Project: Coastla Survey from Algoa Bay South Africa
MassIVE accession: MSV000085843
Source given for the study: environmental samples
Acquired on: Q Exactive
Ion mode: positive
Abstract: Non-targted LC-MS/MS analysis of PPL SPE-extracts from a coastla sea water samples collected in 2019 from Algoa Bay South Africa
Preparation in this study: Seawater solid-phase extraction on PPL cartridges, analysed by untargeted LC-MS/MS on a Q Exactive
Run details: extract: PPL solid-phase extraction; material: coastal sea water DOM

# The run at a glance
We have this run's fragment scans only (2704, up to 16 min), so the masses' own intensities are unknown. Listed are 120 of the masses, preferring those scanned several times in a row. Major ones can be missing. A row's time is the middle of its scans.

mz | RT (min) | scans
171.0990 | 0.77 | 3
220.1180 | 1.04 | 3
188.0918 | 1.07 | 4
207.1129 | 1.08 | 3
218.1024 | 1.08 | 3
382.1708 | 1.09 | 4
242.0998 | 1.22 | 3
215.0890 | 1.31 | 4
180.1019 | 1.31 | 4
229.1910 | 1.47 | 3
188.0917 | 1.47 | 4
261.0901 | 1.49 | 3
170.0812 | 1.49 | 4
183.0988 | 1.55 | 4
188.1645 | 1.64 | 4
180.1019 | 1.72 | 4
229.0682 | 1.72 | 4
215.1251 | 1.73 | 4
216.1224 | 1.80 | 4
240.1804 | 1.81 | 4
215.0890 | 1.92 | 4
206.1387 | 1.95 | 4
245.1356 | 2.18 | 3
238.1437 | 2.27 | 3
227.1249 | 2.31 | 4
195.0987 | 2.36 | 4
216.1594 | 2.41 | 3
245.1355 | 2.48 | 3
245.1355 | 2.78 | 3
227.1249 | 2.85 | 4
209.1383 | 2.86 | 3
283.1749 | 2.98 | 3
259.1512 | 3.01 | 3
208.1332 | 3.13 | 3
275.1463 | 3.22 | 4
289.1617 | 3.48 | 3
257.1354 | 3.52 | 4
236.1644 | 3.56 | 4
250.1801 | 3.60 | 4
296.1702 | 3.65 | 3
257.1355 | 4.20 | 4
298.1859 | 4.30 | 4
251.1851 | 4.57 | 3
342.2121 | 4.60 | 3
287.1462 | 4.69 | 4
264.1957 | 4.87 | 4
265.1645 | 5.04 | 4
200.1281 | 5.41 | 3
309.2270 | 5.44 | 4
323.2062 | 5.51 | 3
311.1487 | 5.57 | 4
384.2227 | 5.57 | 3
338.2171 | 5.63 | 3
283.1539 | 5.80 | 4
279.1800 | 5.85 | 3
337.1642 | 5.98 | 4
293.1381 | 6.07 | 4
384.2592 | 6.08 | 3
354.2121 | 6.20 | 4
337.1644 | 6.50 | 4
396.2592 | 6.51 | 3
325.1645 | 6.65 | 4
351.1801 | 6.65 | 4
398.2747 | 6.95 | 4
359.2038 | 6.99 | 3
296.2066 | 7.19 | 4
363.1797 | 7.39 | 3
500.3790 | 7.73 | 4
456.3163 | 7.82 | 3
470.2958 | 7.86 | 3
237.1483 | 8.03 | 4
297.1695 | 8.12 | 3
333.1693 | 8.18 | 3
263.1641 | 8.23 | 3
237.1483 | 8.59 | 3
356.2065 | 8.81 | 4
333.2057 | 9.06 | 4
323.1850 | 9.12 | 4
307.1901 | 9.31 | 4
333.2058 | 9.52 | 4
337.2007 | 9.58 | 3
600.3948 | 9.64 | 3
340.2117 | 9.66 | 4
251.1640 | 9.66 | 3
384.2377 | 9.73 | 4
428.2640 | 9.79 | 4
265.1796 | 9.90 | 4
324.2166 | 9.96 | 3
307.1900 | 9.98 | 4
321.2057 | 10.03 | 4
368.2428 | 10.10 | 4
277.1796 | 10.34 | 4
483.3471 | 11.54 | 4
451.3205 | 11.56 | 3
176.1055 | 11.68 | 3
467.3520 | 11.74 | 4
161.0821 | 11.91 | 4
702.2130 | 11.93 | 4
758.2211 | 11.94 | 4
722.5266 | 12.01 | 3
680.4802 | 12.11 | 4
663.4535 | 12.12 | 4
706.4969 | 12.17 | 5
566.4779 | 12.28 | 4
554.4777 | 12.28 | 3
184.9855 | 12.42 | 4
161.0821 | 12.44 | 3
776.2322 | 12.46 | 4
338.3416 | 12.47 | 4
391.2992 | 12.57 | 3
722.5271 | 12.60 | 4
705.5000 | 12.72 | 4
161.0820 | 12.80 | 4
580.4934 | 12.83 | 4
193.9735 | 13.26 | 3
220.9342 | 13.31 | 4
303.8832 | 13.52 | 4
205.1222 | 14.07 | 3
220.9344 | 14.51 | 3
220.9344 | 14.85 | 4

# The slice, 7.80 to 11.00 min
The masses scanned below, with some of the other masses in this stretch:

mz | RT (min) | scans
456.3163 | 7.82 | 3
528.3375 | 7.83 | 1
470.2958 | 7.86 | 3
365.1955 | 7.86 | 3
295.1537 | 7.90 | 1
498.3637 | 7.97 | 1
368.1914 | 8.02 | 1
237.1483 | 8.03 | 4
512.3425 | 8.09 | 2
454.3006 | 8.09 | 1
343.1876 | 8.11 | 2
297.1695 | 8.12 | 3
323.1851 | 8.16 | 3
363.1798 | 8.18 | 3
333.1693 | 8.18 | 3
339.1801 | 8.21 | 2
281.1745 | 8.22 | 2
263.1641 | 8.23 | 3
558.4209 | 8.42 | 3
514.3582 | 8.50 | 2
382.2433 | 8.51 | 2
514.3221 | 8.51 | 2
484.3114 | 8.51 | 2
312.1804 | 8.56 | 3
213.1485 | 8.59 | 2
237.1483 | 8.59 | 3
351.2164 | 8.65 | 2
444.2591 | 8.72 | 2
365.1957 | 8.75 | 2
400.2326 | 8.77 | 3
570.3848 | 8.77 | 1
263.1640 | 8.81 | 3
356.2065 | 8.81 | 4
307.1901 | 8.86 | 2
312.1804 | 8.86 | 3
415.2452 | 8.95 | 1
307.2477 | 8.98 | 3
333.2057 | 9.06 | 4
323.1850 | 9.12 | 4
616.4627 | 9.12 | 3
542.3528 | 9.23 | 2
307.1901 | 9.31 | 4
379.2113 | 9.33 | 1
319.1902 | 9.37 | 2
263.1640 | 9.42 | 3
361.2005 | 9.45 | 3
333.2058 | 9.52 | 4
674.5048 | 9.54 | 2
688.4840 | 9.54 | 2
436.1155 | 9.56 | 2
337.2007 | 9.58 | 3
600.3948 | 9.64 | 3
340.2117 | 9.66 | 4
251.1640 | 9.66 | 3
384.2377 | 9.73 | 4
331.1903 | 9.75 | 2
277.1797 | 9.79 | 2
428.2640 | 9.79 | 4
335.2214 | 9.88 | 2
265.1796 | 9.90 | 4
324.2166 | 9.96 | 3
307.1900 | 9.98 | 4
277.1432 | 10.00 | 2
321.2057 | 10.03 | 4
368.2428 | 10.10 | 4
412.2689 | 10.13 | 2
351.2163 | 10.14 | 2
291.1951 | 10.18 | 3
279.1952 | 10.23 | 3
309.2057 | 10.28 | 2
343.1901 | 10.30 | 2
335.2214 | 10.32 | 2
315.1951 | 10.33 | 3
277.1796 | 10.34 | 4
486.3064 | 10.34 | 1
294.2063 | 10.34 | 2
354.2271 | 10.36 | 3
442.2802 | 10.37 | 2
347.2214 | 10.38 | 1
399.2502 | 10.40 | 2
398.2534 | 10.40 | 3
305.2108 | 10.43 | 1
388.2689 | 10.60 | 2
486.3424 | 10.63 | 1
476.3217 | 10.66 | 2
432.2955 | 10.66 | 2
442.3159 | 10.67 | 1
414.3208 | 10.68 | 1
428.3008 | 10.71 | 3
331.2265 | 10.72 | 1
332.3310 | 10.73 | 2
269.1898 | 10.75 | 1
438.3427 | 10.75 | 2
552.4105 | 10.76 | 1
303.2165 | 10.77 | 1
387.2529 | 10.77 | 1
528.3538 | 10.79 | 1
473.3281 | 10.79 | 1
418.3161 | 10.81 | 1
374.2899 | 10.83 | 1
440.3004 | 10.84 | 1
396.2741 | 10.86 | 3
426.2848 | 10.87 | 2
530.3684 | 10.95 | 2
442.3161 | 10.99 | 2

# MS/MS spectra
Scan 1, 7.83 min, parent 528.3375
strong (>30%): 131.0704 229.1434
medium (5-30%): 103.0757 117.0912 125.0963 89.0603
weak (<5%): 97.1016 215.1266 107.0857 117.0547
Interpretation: C24H50NO11+; most likely C24H46O11 as [M+NH4]+. No structure assigned.
Peak formulas, by exact mass:
229.1434 = C12H21O4+
131.0704 = C6H11O3+
125.0963 = C8H13O+
117.0912 = C6H13O2+
107.0857 = C8H11+
103.0757 = C5H11O2+
97.1016 = C7H13+
89.0603 = C4H9O2+

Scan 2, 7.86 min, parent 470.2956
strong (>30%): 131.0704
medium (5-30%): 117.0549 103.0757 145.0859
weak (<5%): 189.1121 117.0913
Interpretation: C21H44NO10+; most likely C21H40O10 as [M+NH4]+. No structure assigned. This scan alone may not settle the call.
Peak formulas, by exact mass:
145.0859 = C7H13O3+
131.0704 = C6H11O3+
117.0549 = C5H9O3+
103.0757 = C5H11O2+
Possible structures for C21H40O10 [M+NH4]+ (probability):
14% C=COCCOCCOCCOCCOCCOCCOCCOCCC(=O)OCC
86% other

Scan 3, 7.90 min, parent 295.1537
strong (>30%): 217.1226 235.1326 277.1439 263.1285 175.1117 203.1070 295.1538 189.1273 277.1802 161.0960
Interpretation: C16H23O5+; most likely C16H22O5 as [M+H]+. No structure assigned. This scan alone may not settle the call.
Peak formulas, by exact mass:
295.1538 = precursor
277.1439 = C16H21O4+
263.1285 = C15H19O4+
235.1326 = C14H19O3+
217.1226 = C14H17O2+
203.1070 = C13H15O2+
189.1273 = C13H17O+
175.1117 = C12H15O+
161.0960 = C11H13O+

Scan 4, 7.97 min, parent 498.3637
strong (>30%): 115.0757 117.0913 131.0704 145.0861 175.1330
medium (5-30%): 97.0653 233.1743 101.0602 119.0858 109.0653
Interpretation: C24H52NO9+; most likely C24H48O9 as [M+NH4]+. No structure assigned.
Peak formulas, by exact mass:
233.1743 = C12H25O4+
175.1330 = C9H19O3+
145.0861 = C7H13O3+
131.0704 = C6H11O3+
119.0858 = C9H11+
117.0913 = C6H13O2+
115.0757 = C6H11O2+
109.0653 = C7H9O+
101.0602 = C5H9O2+
97.0653 = C6H9O+

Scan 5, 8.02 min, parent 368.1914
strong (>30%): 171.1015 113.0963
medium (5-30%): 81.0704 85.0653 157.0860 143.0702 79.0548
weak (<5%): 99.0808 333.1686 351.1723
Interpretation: C15H30NO9+; most likely C15H26O9 as [M+NH4]+. No structure assigned.
Peak formulas, by exact mass:
171.1015 = C9H15O3+
157.0860 = C8H13O3+
143.0702 = C7H11O3+
113.0963 = C7H13O+
99.0808 = C6H11O+
85.0653 = C5H9O+
81.0704 = C6H9+
79.0548 = C6H7+
Possible structures for C15H26O9 [M+NH4]+ (probability):
15% 2,2-bis(ethoxycarbonyloxymethyl)butyl ethyl carbonate, CCOC(=O)OCC(CC)(COC(=O)OCC)COC(=O)OCC
85% other

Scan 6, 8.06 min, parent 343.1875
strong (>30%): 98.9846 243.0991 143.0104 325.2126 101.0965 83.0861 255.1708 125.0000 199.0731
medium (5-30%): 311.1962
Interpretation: [M+H]+ of C14H31O7P; a weak lead is bis(2-butoxyethyl) 2-hydroxyethyl phosphate, CCCCOCCOP(=O)(OCCO)OCCOCCCC or something close to it.
Peak formulas, by exact mass:
243.0991 = C8H20O6P+
199.0731 = C6H16O5P+
143.0104 = C2H8O5P+
125.0000 = C2H6O4P+
101.0965 = C6H13O+
98.9846 = H4O4P+
83.0861 = C6H11+
Possible structures for C14H31O7P [M+H]+ (probability):
22% bis(2-butoxyethyl) 2-hydroxyethyl phosphate, CCCCOCCOP(=O)(OCCO)OCCOCCCC
78% other

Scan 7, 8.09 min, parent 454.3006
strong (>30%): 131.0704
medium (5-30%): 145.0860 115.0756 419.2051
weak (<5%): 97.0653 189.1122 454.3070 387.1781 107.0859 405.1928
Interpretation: Formula candidates: C21H44NO9+ 0.79. If right, neutral C21H40O9, [M+NH4]+. If C21H44NO9+: peaks explained: 145.0860 C7H13O3+, 131.0704 C6H11O3+, 115.0756 C6H11O2+, 97.0653 C6H9O+.

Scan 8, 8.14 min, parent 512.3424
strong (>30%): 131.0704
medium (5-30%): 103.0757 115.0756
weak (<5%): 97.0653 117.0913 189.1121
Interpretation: Ion formula probably C24H50NO10+.
Peak formulas, by exact mass:
131.0704 = C6H11O3+
115.0756 = C6H11O2+
103.0757 = C5H11O2+
97.0653 = C6H9O+

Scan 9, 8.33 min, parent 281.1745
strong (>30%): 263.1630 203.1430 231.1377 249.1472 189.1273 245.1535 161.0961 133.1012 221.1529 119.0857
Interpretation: Ion formula C16H25O4+; adduct and structure open.
Peak formulas, by exact mass:
245.1535 = C16H21O2+
231.1377 = C15H19O2+
221.1529 = C14H21O2+
203.1430 = C14H19O+
189.1273 = C13H17O+
161.0961 = C11H13O+
119.0857 = C9H11+

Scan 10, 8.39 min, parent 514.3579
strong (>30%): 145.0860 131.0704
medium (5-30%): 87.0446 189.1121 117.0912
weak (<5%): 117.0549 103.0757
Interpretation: C24H52NO10+; most likely C24H48O10 as [M+NH4]+. No structure assigned. This scan alone may not settle the call.
Peak formulas, by exact mass:
189.1121 = C9H17O4+
145.0860 = C7H13O3+
131.0704 = C6H11O3+
117.0912 = C6H13O2+
117.0549 = C5H9O3+
87.0446 = C4H7O2+

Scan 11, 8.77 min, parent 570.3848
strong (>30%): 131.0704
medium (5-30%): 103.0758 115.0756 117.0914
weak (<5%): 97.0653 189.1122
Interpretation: Formula candidates: C27H56NO11+ 0.73. If right, neutral C27H52O11, [M+NH4]+. If C27H56NO11+: fragment formulas: 131.0704 C6H11O3+, 117.0914 C6H13O2+, 115.0756 C6H11O2+, 103.0758 C5H11O2+, 97.0653 C6H9O+.

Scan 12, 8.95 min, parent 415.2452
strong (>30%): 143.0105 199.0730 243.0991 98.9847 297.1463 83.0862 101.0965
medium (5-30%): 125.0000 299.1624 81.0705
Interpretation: [M+H]+ of C18H39O8P; probably bis(2-butoxyethyl) 2-(3-hydroxybutoxy)ethyl phosphate, CCCCOCCOP(=O)(OCCOCCCC)OCCOCCC(C)O or a near isomer.
Peak formulas, by exact mass:
299.1624 = C12H28O6P+
297.1463 = C12H26O6P+
243.0991 = C8H20O6P+
199.0730 = C6H16O5P+
143.0105 = C2H8O5P+
125.0000 = C2H6O4P+
101.0965 = C6H13O+
98.9847 = H4O4P+
83.0862 = C6H11+
81.0705 = C6H9+

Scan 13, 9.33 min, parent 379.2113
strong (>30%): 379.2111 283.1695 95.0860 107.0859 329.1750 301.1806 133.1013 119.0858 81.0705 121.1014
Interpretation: C21H31O6+; most likely C21H30O6 as [M+H]+. No structure assigned.
Peak formulas, by exact mass:
379.2111 = precursor
329.1750 = C20H25O4+
301.1806 = C19H25O3+
283.1695 = C19H23O2+
119.0858 = C9H11+
107.0859 = C8H11+
95.0860 = C7H11+
81.0705 = C6H9+

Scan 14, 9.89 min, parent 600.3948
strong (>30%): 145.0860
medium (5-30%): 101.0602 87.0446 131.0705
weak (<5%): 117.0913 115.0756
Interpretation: C28H58NO12+; most likely C28H54O12 as [M+NH4]+. No structure assigned.
Peak formulas, by exact mass:
145.0860 = C7H13O3+
131.0705 = C6H11O3+
101.0602 = C5H9O2+
87.0446 = C4H7O2+

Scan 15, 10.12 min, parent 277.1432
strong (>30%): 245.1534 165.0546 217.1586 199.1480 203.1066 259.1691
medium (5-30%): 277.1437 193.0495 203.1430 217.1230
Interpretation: Ion formula C16H21O4+; adduct and structure open.
Peak formulas, by exact mass:
277.1437 = precursor
217.1230 = C14H17O2+
203.1430 = C14H19O+
203.1066 = C13H15O2+
199.1480 = C15H19+
193.0495 = C10H9O4+
165.0546 = C9H9O3+

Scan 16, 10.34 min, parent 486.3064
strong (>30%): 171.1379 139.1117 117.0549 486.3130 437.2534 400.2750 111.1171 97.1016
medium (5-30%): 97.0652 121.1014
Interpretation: Formula candidates: C25H44NO8+ 0.66. If C25H44NO8+: fragments: 437.2534 C24H37O7+, 171.1379 C10H19O2+, 139.1117 C9H15O+, 117.0549 C5H9O3+, 111.1171 C8H15+, 97.1016 C7H13+, 97.0652 C6H9O+.

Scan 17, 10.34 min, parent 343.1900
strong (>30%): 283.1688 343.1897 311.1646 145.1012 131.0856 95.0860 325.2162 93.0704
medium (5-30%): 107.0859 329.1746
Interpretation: Ion formula C21H27O4+; adduct and structure open.
Peak formulas, by exact mass:
343.1897 = precursor
329.1746 = C20H25O4+
311.1646 = C20H23O3+
283.1688 = C19H23O2+
145.1012 = C11H13+
131.0856 = C10H11+
107.0859 = C8H11+
95.0860 = C7H11+
93.0704 = C7H9+

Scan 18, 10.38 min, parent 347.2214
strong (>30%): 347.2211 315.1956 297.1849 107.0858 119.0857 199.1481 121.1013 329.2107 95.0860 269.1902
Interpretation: Ion formula C21H31O4+; adduct and structure open.
Peak formulas, by exact mass:
347.2211 = precursor
329.2107 = C21H29O3+
315.1956 = C20H27O3+
297.1849 = C20H25O2+
269.1902 = C19H25O+
199.1481 = C15H19+
119.0857 = C9H11+
107.0858 = C8H11+
95.0860 = C7H11+

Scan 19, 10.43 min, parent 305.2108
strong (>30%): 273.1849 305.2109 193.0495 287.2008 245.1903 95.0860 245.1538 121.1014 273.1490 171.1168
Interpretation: Ion formula C19H29O3+; adduct and structure open.
Peak formulas, by exact mass:
305.2109 = precursor
287.2008 = C19H27O2+
273.1849 = C18H25O2+
245.1903 = C17H25O+
245.1538 = C16H21O2+
171.1168 = C13H15+
95.0860 = C7H11+

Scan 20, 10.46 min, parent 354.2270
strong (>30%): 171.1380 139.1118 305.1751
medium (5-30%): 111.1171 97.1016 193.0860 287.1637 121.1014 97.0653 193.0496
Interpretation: C19H32NO5+; most likely C19H28O5 as [M+NH4]+. No structure assigned.
Peak formulas, by exact mass:
305.1751 = C18H25O4+
287.1637 = C18H23O3+
193.0860 = C11H13O3+
193.0496 = C10H9O4+
171.1380 = C10H19O2+
139.1118 = C9H15O+
111.1171 = C8H15+
97.1016 = C7H13+
97.0653 = C6H9O+

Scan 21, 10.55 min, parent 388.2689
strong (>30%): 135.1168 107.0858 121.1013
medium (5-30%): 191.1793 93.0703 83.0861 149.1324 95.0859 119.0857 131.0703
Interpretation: C20H38NO6+; most likely C20H34O6 as [M+NH4]+. No structure assigned.
Peak formulas, by exact mass:
191.1793 = C14H23+
149.1324 = C11H17+
135.1168 = C10H15+
131.0703 = C6H11O3+
119.0857 = C9H11+
107.0858 = C8H11+
95.0859 = C7H11+
93.0703 = C7H9+
83.0861 = C6H11+

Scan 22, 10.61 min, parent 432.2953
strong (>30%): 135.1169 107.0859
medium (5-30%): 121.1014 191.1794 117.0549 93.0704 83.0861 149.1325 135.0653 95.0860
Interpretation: C22H42NO7+; most likely C22H38O7 as [M+NH4]+. No structure assigned.
Peak formulas, by exact mass:
191.1794 = C14H23+
149.1325 = C11H17+
135.1169 = C10H15+
117.0549 = C5H9O3+
107.0859 = C8H11+
95.0860 = C7H11+
93.0704 = C7H9+
83.0861 = C6H11+

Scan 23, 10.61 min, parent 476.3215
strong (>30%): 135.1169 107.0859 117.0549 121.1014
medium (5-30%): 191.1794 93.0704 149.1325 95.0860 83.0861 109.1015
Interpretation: C24H46NO8+; most likely C24H42O8 as [M+NH4]+. No structure assigned.
Peak formulas, by exact mass:
191.1794 = C14H23+
149.1325 = C11H17+
135.1169 = C10H15+
117.0549 = C5H9O3+
109.1015 = C8H13+
107.0859 = C8H11+
95.0860 = C7H11+
93.0704 = C7H9+
83.0861 = C6H11+

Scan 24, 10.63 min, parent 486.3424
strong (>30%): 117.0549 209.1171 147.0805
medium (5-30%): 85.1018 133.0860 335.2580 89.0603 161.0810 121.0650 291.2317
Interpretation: C26H48NO7+; most likely C26H44O7 as [M+NH4]+. No structure assigned.
Peak formulas, by exact mass:
335.2580 = C21H35O3+
291.2317 = C19H31O2+
209.1171 = C12H17O3+
161.0810 = C7H13O4+
147.0805 = C10H11O+
121.0650 = C8H9O+
117.0549 = C5H9O3+
85.1018 = C6H13+

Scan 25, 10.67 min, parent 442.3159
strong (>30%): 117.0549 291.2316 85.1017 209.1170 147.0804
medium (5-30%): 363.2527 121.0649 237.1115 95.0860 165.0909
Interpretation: C24H44NO6+; most likely C24H40O6 as [M+NH4]+. No structure assigned.
Peak formulas, by exact mass:
363.2527 = C22H35O4+
291.2316 = C19H31O2+
237.1115 = C13H17O4+
209.1170 = C12H17O3+
165.0909 = C10H13O2+
147.0804 = C10H11O+
121.0649 = C8H9O+
117.0549 = C5H9O3+
95.0860 = C7H11+
85.1017 = C6H13+

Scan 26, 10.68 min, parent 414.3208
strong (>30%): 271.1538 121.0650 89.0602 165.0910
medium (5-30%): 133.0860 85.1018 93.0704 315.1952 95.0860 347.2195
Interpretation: C23H44NO5+; most likely C23H40O5 as [M+NH4]+. No structure assigned.
Peak formulas, by exact mass:
271.1538 = C14H23O5+
165.0910 = C10H13O2+
121.0650 = C8H9O+
95.0860 = C7H11+
93.0704 = C7H9+
85.1018 = C6H13+

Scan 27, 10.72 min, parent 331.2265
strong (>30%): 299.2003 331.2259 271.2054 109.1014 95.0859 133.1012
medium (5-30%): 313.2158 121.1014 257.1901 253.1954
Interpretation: Ion formula C21H31O3+; adduct and structure open.
Peak formulas, by exact mass:
331.2259 = precursor
313.2158 = C21H29O2+
299.2003 = C20H27O2+
271.2054 = C19H27O+
257.1901 = C18H25O+
253.1954 = C19H25+
109.1014 = C8H13+
95.0859 = C7H11+

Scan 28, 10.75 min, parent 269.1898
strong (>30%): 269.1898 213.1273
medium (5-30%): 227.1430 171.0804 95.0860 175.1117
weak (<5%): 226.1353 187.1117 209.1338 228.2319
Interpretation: Ion formula C19H25O+; adduct and structure open.
Peak formulas, by exact mass:
269.1898 = precursor
227.1430 = C16H19O+
213.1273 = C15H17O+
187.1117 = C13H15O+
175.1117 = C12H15O+
171.0804 = C12H11O+
95.0860 = C7H11+

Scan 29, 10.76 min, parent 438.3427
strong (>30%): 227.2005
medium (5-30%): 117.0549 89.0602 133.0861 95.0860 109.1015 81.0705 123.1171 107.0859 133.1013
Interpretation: C22H48NO7+; most likely C22H44O7 as [M+NH4]+. No structure assigned.
Peak formulas, by exact mass:
227.2005 = C14H27O2+
123.1171 = C9H15+
117.0549 = C5H9O3+
109.1015 = C8H13+
107.0859 = C8H11+
95.0860 = C7H11+
89.0602 = C4H9O2+
81.0705 = C6H9+
Possible structures for C22H44O7 [M+NH4]+ (probability):
44% CCCCCCCCCCCC(=O)OCCOCCOCCOCCOCCO
56% other

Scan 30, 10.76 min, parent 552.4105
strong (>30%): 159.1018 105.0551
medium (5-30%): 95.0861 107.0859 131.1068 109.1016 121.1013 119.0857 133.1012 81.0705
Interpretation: Ion formula C28H58NO9+; adduct and structure open. Another ion of the same compound would help confirm this.
Peak formulas, by exact mass:
159.1018 = C8H15O3+
131.1068 = C7H15O2+
119.0857 = C9H11+
109.1016 = C8H13+
107.0859 = C8H11+
105.0551 = C4H9O3+
95.0861 = C7H11+
81.0705 = C6H9+

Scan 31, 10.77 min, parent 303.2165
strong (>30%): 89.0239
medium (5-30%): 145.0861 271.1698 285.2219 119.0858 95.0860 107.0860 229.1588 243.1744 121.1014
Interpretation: Ion formula probably C16H31O5+.
Peak formulas, by exact mass:
145.0861 = C7H13O3+
119.0858 = C9H11+
107.0860 = C8H11+
95.0860 = C7H11+
89.0239 = C3H5O3+

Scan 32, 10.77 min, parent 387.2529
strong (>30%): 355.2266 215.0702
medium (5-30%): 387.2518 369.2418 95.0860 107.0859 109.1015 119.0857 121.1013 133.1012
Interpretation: Ion formula C24H35O4+; adduct and structure open.
Peak formulas, by exact mass:
387.2518 = precursor
369.2418 = C24H33O3+
355.2266 = C23H31O3+
215.0702 = C13H11O3+
119.0857 = C9H11+
109.1015 = C8H13+
107.0859 = C8H11+
95.0860 = C7H11+

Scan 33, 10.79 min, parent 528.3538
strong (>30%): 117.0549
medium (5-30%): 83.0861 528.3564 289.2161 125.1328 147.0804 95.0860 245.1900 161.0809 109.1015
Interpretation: C28H50NO8+; most likely C28H46O8 as [M+NH4]+. No structure assigned.
Peak formulas, by exact mass:
528.3564 = precursor
289.2161 = C19H29O2+
245.1900 = C17H25O+
161.0809 = C7H13O4+
147.0804 = C10H11O+
125.1328 = C9H17+
117.0549 = C5H9O3+
109.1015 = C8H13+
95.0860 = C7H11+
83.0861 = C6H11+

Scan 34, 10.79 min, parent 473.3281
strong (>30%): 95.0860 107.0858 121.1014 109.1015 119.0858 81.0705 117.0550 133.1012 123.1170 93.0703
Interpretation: Ion formula C29H45O5+; adduct and structure open.
Peak formulas, by exact mass:
123.1170 = C9H15+
119.0858 = C9H11+
117.0550 = C5H9O3+
109.1015 = C8H13+
107.0858 = C8H11+
95.0860 = C7H11+
93.0703 = C7H9+
81.0705 = C6H9+

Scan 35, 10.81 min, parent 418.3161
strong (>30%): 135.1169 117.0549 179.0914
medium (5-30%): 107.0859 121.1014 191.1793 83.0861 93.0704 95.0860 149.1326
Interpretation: C22H44NO6+; most likely C22H40O6 as [M+NH4]+. No structure assigned.
Peak formulas, by exact mass:
191.1793 = C14H23+
179.0914 = C7H15O5+
149.1326 = C11H17+
135.1169 = C10H15+
117.0549 = C5H9O3+
107.0859 = C8H11+
95.0860 = C7H11+
93.0704 = C7H9+
83.0861 = C6H11+

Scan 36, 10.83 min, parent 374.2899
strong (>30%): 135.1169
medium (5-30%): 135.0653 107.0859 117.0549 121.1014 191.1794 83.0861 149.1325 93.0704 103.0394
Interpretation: C20H40NO5+; most likely C20H36O5 as [M+NH4]+. No structure assigned.
Peak formulas, by exact mass:
191.1794 = C14H23+
149.1325 = C11H17+
135.1169 = C10H15+
117.0549 = C5H9O3+
107.0859 = C8H11+
103.0394 = C4H7O3+
93.0704 = C7H9+
83.0861 = C6H11+

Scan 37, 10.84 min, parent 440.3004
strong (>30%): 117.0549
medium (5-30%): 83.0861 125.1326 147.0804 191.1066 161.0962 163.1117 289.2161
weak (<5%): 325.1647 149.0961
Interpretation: C24H42NO6+; most likely C24H38O6 as [M+NH4]+. No structure assigned.
Peak formulas, by exact mass:
325.1647 = C17H25O6+
289.2161 = C19H29O2+
191.1066 = C12H15O2+
163.1117 = C11H15O+
161.0962 = C11H13O+
149.0961 = C10H13O+
147.0804 = C10H11O+
125.1326 = C9H17+
117.0549 = C5H9O3+
83.0861 = C6H11+

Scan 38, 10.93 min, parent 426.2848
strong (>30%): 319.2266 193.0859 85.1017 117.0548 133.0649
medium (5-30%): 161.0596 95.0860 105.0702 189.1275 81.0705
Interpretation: C23H40NO6+; most likely C23H36O6 as [M+NH4]+. No structure assigned.
Peak formulas, by exact mass:
319.2266 = C20H31O3+
193.0859 = C11H13O3+
189.1275 = C13H17O+
161.0596 = C10H9O2+
133.0649 = C9H9O+
117.0548 = C5H9O3+
105.0702 = C8H9+
95.0860 = C7H11+
85.1017 = C6H13+
81.0705 = C6H9+

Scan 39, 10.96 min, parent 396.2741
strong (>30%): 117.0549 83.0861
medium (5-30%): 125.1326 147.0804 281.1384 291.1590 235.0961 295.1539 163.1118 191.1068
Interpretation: C22H38NO5+; most likely C22H34O5 as [M+NH4]+. No structure assigned.
Peak formulas, by exact mass:
295.1539 = C16H23O5+
281.1384 = C15H21O5+
191.1068 = C12H15O2+
163.1118 = C11H15O+
147.0804 = C10H11O+
125.1326 = C9H17+
117.0549 = C5H9O3+
83.0861 = C6H11+

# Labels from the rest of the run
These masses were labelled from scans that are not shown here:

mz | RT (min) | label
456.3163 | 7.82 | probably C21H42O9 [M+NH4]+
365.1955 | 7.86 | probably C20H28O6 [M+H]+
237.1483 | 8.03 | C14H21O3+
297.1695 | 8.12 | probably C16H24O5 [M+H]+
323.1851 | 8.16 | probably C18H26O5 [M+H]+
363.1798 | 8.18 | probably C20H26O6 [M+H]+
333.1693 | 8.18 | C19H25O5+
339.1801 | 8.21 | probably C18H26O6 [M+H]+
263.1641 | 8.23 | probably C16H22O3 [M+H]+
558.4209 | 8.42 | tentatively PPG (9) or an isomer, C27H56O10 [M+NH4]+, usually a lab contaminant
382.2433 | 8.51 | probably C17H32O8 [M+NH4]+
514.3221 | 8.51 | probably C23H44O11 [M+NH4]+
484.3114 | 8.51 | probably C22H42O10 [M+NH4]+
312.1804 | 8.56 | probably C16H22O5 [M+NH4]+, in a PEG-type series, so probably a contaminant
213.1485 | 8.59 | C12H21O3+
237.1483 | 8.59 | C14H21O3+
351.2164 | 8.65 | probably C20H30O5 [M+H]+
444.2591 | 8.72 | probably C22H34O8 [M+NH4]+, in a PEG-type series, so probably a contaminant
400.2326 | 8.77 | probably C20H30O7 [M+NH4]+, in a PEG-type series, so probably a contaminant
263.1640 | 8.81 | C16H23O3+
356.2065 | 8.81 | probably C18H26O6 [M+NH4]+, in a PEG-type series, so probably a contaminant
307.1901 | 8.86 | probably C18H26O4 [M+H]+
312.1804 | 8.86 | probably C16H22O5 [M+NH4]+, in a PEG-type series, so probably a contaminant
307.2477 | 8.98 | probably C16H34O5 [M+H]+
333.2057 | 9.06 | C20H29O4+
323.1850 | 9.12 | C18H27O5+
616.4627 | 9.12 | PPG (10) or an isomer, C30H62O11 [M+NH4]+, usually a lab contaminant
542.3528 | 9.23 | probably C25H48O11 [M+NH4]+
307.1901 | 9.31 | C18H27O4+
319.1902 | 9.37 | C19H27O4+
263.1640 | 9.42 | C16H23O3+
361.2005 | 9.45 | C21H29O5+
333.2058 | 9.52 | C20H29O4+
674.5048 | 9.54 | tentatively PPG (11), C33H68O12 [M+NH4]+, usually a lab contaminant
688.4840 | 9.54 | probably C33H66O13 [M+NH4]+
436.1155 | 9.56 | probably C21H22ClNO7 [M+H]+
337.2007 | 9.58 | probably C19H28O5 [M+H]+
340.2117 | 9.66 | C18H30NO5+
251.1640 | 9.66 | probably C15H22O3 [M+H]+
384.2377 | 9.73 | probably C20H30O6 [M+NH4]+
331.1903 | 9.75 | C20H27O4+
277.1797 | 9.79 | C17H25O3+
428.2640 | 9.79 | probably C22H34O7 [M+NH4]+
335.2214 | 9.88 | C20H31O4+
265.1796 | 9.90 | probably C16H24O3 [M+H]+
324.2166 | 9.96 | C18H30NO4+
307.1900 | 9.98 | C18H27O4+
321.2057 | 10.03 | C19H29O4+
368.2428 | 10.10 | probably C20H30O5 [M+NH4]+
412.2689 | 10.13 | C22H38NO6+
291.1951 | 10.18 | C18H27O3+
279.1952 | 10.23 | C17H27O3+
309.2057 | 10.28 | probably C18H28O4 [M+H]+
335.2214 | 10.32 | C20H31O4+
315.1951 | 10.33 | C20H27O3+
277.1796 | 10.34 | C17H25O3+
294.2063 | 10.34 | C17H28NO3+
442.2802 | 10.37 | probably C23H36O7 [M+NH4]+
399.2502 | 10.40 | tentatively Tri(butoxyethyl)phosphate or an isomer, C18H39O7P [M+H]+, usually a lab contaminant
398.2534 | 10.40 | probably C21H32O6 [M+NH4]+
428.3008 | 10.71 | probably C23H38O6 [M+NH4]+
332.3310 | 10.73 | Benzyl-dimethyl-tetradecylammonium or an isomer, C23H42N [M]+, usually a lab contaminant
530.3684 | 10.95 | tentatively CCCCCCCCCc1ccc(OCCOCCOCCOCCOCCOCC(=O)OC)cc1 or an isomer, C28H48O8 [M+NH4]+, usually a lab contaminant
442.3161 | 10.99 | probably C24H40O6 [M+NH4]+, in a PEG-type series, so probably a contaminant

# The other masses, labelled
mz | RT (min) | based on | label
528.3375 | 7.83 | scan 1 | probably C24H46O11 [M+NH4]+
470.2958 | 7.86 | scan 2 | probably C21H40O10 [M+NH4]+
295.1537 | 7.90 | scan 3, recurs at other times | probably C16H22O5 [M+H]+ (perhaps background, or a peak's tail)
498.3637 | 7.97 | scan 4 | probably C24H48O9 [M+NH4]+
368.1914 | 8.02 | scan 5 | probably C15H26O9 [M+NH4]+
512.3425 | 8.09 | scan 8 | tentatively C24H50NO10+
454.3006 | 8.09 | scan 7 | no label
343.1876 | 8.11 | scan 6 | tentatively bis(2-butoxyethyl) 2-hydroxyethyl phosphate or an isomer, C14H31O7P [M+H]+, usually a lab contaminant
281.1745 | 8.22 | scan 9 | C16H25O4+
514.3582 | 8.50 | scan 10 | probably C24H48O10 [M+NH4]+
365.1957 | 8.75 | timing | probably [M+H-H2O]+ of the molecule that gives 400.2326 (C20H30O7), in a PEG-type series, so probably a contaminant
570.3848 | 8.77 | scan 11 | no label
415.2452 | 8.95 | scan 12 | likely bis(2-butoxyethyl) 2-(3-hydroxybutoxy)ethyl phosphate or an isomer, C18H39O8P [M+H]+, usually a lab contaminant
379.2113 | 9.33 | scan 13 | probably C21H30O6 [M+H]+
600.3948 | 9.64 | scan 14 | probably C28H54O12 [M+NH4]+
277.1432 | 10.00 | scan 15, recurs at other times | C16H21O4+ (perhaps background, or a peak's tail)
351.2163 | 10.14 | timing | probably [M+H]+ of the molecule that gives 368.2428 (C20H30O5)
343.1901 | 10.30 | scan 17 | C21H27O4+
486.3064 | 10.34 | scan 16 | no label
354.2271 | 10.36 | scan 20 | probably C19H28O5 [M+NH4]+
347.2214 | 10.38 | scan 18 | C21H31O4+
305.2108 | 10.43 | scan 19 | C19H29O3+
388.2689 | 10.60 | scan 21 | probably C20H34O6 [M+NH4]+
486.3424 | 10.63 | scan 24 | probably C26H44O7 [M+NH4]+, in a PEG-type series, so probably a contaminant
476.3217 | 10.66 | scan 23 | probably C24H42O8 [M+NH4]+
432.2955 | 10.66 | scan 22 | probably C22H38O7 [M+NH4]+
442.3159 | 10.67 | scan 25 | probably C24H40O6 [M+NH4]+, in a PEG-type series, so probably a contaminant
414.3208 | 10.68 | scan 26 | probably C23H40O5 [M+NH4]+
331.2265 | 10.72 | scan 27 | C21H31O3+
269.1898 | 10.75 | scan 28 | C19H25O+
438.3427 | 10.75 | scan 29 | probably C22H44O7 [M+NH4]+
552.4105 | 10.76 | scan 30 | probably C28H58NO9+
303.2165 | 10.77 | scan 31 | tentatively C16H31O5+
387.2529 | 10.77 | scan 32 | C24H35O4+
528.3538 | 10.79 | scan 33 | probably C28H46O8 [M+NH4]+, in a PEG-type series, so probably a contaminant
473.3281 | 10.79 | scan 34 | C29H45O5+
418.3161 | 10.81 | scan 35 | probably C22H40O6 [M+NH4]+
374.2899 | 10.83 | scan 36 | probably C20H36O5 [M+NH4]+
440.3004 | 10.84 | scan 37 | probably C24H38O6 [M+NH4]+, in a PEG-type series, so probably a contaminant
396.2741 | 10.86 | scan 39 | probably C22H34O5 [M+NH4]+, in a PEG-type series, so probably a contaminant
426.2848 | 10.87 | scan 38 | probably C23H36O6 [M+NH4]+

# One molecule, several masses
- At 8.77 min, 2 masses probably come from one molecule, C20H30O7, in a PEG-type series, so probably a contaminant: 400.2326 [M+NH4]+ and 365.1957 [M+H-H2O]+.
- At 10.10 min, 2 masses probably come from one molecule, C20H30O5: 368.2428 [M+NH4]+ and 351.2163 [M+H]+.